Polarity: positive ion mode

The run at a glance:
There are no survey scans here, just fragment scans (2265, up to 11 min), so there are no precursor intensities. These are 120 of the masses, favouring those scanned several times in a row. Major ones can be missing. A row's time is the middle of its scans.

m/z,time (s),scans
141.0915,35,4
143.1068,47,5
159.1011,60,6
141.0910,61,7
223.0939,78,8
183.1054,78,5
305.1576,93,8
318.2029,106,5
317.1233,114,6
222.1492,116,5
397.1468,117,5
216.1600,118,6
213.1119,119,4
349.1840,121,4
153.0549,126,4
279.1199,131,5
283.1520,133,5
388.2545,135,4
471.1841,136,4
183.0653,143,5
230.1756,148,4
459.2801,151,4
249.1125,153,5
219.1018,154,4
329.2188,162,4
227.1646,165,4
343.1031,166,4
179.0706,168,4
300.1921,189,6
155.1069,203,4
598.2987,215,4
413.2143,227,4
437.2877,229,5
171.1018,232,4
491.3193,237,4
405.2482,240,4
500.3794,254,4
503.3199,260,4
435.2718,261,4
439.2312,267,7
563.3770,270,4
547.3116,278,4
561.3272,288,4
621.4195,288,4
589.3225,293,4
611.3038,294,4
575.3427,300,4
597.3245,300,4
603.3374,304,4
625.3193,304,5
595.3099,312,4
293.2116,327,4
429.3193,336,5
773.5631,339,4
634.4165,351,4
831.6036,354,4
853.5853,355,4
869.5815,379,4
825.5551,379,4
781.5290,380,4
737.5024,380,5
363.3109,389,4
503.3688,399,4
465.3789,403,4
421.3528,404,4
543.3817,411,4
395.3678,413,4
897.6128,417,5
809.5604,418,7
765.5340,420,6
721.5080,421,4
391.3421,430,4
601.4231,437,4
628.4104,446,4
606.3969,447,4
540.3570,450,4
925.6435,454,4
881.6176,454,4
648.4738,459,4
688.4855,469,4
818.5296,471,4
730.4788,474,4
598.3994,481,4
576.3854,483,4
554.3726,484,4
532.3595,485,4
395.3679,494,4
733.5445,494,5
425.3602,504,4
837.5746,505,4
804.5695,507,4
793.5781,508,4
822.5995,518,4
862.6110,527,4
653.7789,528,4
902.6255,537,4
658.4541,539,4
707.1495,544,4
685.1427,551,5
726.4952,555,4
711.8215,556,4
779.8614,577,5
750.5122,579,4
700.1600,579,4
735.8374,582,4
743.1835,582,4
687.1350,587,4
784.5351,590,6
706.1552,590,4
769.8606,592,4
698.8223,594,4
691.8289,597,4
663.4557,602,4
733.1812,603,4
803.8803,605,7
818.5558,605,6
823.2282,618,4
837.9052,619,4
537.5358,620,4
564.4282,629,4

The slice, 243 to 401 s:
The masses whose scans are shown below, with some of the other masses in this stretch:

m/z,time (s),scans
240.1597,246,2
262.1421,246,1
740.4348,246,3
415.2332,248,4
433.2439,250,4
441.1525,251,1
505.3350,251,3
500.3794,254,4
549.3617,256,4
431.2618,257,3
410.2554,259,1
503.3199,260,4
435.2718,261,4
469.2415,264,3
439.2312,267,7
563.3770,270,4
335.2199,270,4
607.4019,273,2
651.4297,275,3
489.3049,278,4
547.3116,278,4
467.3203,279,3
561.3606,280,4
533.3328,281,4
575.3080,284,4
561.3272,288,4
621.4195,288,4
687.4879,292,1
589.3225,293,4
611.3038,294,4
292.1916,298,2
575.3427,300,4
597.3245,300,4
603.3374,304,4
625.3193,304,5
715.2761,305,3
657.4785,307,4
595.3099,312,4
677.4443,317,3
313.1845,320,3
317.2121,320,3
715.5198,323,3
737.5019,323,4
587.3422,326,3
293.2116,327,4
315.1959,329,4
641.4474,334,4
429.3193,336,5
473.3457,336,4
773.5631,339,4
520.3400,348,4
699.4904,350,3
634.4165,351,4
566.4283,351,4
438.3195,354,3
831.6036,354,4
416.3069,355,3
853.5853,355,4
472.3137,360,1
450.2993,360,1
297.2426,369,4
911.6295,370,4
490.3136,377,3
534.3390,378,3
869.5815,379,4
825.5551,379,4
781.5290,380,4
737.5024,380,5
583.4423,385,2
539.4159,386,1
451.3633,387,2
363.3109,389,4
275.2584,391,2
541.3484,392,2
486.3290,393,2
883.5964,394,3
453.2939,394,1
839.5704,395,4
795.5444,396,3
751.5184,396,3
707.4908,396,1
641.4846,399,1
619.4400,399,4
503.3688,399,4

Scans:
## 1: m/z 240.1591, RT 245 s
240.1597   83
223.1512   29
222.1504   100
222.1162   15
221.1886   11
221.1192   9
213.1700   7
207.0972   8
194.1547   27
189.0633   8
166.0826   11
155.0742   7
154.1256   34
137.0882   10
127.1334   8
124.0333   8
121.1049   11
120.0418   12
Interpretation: Best ion formula, uncertain: C13H22NO3+.

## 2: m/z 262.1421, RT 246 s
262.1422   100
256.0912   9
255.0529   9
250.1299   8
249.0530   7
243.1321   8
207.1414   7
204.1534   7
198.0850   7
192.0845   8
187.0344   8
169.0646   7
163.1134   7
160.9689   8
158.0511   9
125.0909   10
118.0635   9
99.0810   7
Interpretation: Best ion formula, uncertain: C13H21NNaO3+. Another ion of the same compound would help confirm this.

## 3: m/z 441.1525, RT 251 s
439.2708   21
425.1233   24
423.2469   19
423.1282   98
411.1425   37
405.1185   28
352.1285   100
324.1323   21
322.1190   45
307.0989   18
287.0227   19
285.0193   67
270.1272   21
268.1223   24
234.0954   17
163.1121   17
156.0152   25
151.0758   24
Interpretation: Precursor loses CH2O to 411.1425. Small ions: 163.1121 C11H15O+, 151.0758 C9H11O2+.

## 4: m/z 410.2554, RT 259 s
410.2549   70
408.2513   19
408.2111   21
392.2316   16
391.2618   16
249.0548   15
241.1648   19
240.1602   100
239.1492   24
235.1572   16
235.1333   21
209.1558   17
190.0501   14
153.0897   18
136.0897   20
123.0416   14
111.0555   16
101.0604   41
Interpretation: Best ion formula, uncertain: C22H36NO6+. This scan alone may not settle the call.

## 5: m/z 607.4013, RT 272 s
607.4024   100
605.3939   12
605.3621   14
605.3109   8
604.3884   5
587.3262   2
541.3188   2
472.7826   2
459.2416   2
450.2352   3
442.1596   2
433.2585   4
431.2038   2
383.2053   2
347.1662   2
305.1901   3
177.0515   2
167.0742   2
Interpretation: Best ion formula, uncertain: C29H60NaO11+. Another ion of the same compound would help confirm this.

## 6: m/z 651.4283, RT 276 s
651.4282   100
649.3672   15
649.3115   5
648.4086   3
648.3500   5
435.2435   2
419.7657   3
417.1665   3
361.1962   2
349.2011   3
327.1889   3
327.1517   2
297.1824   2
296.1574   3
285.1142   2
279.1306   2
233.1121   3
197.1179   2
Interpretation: Unassigned.

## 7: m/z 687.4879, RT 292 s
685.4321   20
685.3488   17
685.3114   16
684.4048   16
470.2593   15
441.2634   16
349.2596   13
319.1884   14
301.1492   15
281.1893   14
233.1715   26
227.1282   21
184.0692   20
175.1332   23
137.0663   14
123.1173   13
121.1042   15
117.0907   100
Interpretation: Small ions: 123.1173 C9H15+.

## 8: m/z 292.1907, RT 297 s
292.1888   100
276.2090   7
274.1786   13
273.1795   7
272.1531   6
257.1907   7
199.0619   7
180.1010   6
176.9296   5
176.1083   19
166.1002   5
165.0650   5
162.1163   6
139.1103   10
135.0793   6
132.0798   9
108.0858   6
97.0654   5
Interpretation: Small ions: 97.0654 C6H9O+.

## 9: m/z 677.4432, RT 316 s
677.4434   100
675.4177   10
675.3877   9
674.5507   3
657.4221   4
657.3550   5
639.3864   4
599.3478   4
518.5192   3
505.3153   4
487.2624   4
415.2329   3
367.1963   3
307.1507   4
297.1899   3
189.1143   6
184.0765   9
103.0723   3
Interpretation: Unknown.

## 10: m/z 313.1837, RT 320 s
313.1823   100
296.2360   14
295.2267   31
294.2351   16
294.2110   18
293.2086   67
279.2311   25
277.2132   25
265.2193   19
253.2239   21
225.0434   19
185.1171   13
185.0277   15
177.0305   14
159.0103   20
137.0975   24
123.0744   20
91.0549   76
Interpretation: Small ions: 91.0549 C7H7+. Often a marker: 91.0549 (benzyl or tropylium); isomers are possible.

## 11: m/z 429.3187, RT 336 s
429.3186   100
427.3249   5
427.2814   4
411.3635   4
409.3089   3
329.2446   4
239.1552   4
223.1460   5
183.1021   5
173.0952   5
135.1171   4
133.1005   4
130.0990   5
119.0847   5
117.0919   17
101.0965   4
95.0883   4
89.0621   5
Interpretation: Small ions: 135.1171 C10H15+, 133.1005 C10H13+, 101.0965 C6H13O+.

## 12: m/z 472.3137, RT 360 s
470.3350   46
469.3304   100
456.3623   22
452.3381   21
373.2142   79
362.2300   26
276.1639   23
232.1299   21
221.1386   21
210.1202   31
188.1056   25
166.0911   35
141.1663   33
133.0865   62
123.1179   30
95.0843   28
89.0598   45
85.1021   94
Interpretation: Small ions: 133.0865 C6H13O3+, 89.0598 C4H9O2+. Often a marker: 133.0865 (polyethylene glycol unit), 89.0598 (polyethylene glycol unit); isomers are possible.

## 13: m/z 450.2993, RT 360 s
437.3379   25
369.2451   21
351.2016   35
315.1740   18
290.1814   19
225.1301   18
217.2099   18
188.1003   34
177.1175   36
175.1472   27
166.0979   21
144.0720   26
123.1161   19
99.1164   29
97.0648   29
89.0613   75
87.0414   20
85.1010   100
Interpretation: Small ions: 123.1161 C9H15+, 99.1164 C7H15+, 97.0648 C6H9O+, 85.1010 C6H13+.

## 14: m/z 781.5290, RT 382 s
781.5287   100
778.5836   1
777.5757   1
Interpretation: Best ion formula, uncertain: C38H78NaO14+. Another ion of the same compound would help confirm this.

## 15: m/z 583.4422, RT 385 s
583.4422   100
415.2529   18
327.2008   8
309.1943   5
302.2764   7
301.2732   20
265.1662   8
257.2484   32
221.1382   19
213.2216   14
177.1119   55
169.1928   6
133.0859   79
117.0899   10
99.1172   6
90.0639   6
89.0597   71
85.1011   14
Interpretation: [M+H]+ of C30H62O10; a weak lead is Polidocanol, CCCCCCCCCCCCOCCOCCOCCOCCOCCOCCOCCOCCOCCO or something close to it.
Peaks:
  583.4422 precursor
  415.2529 C18H39O10+
  327.2008 C14H31O8+
  301.2732 C18H37O3+
  257.2484 C16H33O2+
  221.1382 C10H21O5+
  213.2216 C14H29O+
  177.1119 C8H17O4+
  133.0859 C6H13O3+
  99.1172 C7H15+
  89.0597 C4H9O2+
  85.1011 C6H13+

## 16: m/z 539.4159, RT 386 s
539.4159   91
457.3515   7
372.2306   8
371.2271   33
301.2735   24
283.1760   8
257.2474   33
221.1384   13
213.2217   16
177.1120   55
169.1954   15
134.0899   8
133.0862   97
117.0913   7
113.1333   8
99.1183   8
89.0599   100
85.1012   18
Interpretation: [M+H]+ of C28H58O9; a weak lead is Octaethylene glycol monododecyl ether, CCCCCCCCCCCCOCCOCCOCCOCCOCCOCCOCCOCCO or something close to it. Likely class: Organooxygen compounds.
Peaks:
  539.4159 precursor
  457.3515 C26H49O6+
  371.2271 C16H35O9+
  301.2735 C18H37O3+
  283.1760 C12H27O7+
  257.2474 C16H33O2+
  221.1384 C10H21O5+
  213.2217 C14H29O+
  177.1120 C8H17O4+
  169.1954 C12H25+
  133.0862 C6H13O3+
  117.0913 C6H13O2+
  113.1333 C8H17+
  89.0599 C4H9O2+
  85.1012 C6H13+

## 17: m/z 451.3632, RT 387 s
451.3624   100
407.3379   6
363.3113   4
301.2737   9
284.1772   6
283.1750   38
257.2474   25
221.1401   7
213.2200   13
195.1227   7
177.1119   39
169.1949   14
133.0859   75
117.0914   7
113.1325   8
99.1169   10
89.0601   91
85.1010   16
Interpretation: [M+H]+ of C24H50O7; a weak lead is Hexaethylene glycol monododecyl ether, CCCCCCCCCCCCOCCOCCOCCOCCOCCOCCO or something close to it.
Peaks:
  451.3624 precursor
  407.3379 C22H47O6+ loss of C2H4O
  363.3113 C20H43O5+ loss of C4H8O2
  301.2737 C18H37O3+
  283.1750 C12H27O7+
  257.2474 C16H33O2+
  195.1227 C8H19O5+
  169.1949 C12H25+
  117.0914 C6H13O2+
  113.1325 C8H17+
  99.1169 C7H15+
  85.1010 C6H13+

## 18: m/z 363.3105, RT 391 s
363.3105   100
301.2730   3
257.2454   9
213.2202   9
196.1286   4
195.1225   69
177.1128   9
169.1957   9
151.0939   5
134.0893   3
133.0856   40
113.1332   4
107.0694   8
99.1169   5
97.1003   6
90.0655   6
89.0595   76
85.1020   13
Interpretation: [M+H]+ of C20H42O5; a weak lead is 3,6,9,12-Tetraoxatetracosan-1-ol, CCCCCCCCCCCCOCCOCCOCCOCCO or something close to it.
Possible structures for C20H42O5 [M+H]+ (probability):
  3,6,9,12-Tetraoxatetracosan-1-ol, CCCCCCCCCCCCOCCOCCOCCOCCO: 41%
  something else: 59%
Peaks:
  363.3105 precursor
  213.2202 C14H29O+
  195.1225 C8H19O5+
  169.1957 C12H25+
  113.1332 C8H17+
  107.0694 C4H11O3+
  99.1169 C7H15+
  97.1003 C7H13+
  85.1020 C6H13+

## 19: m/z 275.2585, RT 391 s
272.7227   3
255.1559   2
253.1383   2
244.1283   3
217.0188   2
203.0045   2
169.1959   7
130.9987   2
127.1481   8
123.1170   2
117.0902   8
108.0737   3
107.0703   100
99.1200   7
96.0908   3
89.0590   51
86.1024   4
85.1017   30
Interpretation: Likely 2-(2-dodecoxyethoxy)ethanol, CCCCCCCCCCCCOCCOCCO or a close isomer (C16H34O3, [M+H]+).
Peaks:
  169.1959 C12H25+
  127.1481 C9H19+
  117.0902 C6H13O2+
  107.0703 C4H11O3+
  85.1017 C6H13+

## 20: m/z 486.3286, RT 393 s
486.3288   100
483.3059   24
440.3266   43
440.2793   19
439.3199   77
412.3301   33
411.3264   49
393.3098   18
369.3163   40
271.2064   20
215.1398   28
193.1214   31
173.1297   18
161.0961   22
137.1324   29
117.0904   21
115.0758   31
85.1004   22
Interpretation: Best ion formula, uncertain: C30H45O5+. What was isolated is the M+1 isotope of that ion.

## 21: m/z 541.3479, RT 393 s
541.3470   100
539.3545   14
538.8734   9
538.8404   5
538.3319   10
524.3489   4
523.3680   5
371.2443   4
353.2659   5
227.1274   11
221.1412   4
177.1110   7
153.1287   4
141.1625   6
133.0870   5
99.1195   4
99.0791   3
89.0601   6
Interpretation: Small ions: 89.0601 C4H9O2+. Often a marker: 89.0601 (polyethylene glycol unit); isomers are possible.

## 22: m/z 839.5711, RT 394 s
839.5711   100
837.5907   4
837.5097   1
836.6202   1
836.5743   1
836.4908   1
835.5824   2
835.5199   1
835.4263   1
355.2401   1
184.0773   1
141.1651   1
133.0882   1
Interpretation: Best ion formula, uncertain: C41H84NaO15+. Another ion of the same compound would help confirm this.

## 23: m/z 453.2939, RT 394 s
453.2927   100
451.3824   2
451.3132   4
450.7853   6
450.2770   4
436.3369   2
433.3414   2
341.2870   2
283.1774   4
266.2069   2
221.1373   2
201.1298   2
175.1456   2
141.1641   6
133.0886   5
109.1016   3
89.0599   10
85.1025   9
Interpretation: Small ions: 141.1641 C10H21+, 109.1016 C8H13+, 89.0599 C4H9O2+. Often a marker: 89.0599 (polyethylene glycol unit); isomers are possible.

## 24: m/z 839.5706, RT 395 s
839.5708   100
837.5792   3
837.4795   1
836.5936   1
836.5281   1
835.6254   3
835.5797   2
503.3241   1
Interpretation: Best ion formula, uncertain: C41H84NaO15+. Another ion of the same compound would help confirm this.

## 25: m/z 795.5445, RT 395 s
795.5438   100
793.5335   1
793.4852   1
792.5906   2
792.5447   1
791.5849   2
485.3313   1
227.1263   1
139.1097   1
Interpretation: Best ion formula, uncertain: C39H80NaO14+. Another ion of the same compound would help confirm this.

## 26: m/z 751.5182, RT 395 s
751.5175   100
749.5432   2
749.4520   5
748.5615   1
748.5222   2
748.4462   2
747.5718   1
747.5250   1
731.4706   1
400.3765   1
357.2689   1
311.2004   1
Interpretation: Best ion formula, uncertain: C37H76NaO13+. Another ion of the same compound would help confirm this.

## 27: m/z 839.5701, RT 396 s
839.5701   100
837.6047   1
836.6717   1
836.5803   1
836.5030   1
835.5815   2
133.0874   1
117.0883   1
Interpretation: Best ion formula, uncertain: C41H84NaO15+. Another ion of the same compound would help confirm this.

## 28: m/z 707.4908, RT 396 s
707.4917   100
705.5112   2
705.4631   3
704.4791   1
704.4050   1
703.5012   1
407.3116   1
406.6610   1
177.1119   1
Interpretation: Best ion formula, uncertain: C35H72NaO12+. Another ion of the same compound would help confirm this.

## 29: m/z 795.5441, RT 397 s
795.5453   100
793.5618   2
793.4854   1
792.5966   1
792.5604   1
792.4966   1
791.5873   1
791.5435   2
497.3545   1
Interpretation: Best ion formula, uncertain: C39H80NaO14+. Another ion of the same compound would help confirm this.

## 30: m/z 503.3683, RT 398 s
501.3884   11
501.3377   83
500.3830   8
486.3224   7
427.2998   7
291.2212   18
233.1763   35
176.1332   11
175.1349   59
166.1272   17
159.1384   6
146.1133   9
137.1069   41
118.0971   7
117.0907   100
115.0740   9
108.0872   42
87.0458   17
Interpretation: Small ions: 159.1384 C9H19O2+, 137.1069 C8H13N2+, 118.0971 C4H12N3O+.

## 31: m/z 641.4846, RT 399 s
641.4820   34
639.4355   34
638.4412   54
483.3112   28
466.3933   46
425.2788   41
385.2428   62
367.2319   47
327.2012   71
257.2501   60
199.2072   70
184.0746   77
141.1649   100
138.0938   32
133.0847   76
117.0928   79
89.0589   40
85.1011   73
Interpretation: Small ions: 85.1011 C6H13+.

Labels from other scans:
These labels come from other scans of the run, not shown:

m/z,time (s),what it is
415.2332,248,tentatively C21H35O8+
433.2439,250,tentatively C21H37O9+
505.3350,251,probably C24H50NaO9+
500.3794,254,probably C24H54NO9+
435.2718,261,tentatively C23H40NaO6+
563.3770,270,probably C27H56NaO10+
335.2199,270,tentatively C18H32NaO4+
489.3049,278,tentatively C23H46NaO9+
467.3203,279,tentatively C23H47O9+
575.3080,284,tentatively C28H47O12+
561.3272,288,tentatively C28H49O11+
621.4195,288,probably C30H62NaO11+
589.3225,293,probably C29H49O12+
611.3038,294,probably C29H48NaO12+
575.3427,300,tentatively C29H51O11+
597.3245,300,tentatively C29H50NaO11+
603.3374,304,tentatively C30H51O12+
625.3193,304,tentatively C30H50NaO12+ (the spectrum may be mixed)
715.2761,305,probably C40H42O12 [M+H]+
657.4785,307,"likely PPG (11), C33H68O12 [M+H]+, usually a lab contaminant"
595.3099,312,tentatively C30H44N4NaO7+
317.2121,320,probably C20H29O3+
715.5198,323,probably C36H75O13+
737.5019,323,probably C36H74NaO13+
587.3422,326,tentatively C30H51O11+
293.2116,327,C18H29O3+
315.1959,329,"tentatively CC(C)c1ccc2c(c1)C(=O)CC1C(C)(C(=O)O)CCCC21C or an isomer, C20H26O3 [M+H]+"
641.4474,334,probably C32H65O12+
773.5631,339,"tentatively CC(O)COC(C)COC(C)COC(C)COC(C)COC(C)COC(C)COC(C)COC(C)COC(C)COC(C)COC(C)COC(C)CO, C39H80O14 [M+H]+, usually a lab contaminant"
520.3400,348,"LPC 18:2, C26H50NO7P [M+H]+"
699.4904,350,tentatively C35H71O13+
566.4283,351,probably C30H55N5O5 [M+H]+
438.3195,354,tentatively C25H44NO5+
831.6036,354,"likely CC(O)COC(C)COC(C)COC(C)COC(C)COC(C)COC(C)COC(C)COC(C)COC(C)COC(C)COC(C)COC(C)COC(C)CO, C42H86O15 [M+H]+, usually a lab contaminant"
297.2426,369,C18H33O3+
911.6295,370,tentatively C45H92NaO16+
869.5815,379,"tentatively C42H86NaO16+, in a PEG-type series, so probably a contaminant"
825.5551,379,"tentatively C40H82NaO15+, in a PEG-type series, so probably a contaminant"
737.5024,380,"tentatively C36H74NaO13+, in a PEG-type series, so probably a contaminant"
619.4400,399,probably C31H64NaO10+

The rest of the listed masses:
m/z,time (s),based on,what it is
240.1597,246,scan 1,tentatively C13H22NO3+
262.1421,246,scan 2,tentatively C13H21NNaO3+
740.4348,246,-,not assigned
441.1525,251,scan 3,not assigned
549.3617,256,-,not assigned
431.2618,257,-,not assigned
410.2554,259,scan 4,tentatively C22H36NO6+
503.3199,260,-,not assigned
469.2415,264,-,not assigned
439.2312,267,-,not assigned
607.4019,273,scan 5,tentatively C29H60NaO11+
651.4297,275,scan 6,not assigned
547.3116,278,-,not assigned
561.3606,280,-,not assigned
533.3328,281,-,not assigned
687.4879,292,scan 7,not assigned
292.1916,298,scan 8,not assigned
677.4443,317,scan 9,not assigned
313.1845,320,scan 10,not assigned
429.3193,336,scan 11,not assigned
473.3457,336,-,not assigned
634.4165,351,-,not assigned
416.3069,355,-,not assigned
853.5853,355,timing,"probably [M+Na]+ of the molecule that gives 831.6036 (C42H86O15), usually a lab contaminant"
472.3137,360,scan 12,not assigned
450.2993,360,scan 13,not assigned
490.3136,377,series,"likely an ethoxylated polymer, in a series with steps of C2H4O"
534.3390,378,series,"likely an ethoxylated polymer, in a series with steps of C2H4O"
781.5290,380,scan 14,"tentatively C38H78NaO14+, in a PEG-type series, so probably a contaminant"
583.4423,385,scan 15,"tentatively Polidocanol or an isomer, C30H62O10 [M+H]+, usually a lab contaminant"
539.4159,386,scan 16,"tentatively Octaethylene glycol monododecyl ether or an isomer, C28H58O9 [M+H]+, usually a lab contaminant"
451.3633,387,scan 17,"tentatively Hexaethylene glycol monododecyl ether or an isomer, C24H50O7 [M+H]+, usually a lab contaminant"
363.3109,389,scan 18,"tentatively 3,6,9,12-Tetraoxatetracosan-1-ol or an isomer, C20H42O5 [M+H]+, usually a lab contaminant"
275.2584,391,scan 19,"likely 2-(2-dodecoxyethoxy)ethanol or an isomer, C16H34O3 [M+H]+, usually a lab contaminant"
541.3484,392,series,"likely an ethoxylated polymer, in a series with steps of C2H4O"
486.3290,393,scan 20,perhaps an isotope peak of C30H45O5+
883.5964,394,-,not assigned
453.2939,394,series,"likely an ethoxylated polymer, in a series with steps of C2H4O"
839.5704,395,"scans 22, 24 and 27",tentatively C41H84NaO15+
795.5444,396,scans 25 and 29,tentatively C39H80NaO14+
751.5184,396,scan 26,tentatively C37H76NaO13+
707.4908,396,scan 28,tentatively C35H72NaO12+
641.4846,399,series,"likely an ethoxylated polymer, in a series with steps of C2H4O"
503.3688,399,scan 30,not assigned

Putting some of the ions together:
- At 354 s, 2 masses probably come from one molecule, likely CC(O)COC(C)COC(C)COC(C)COC(C)COC(C)COC(C)COC(C)COC(C)COC(C)COC(C)COC(C)COC(C)COC(C)CO (C42H86O15), usually a lab contaminant: 831.6036 [M+H]+ and 853.5853 [M+Na]+.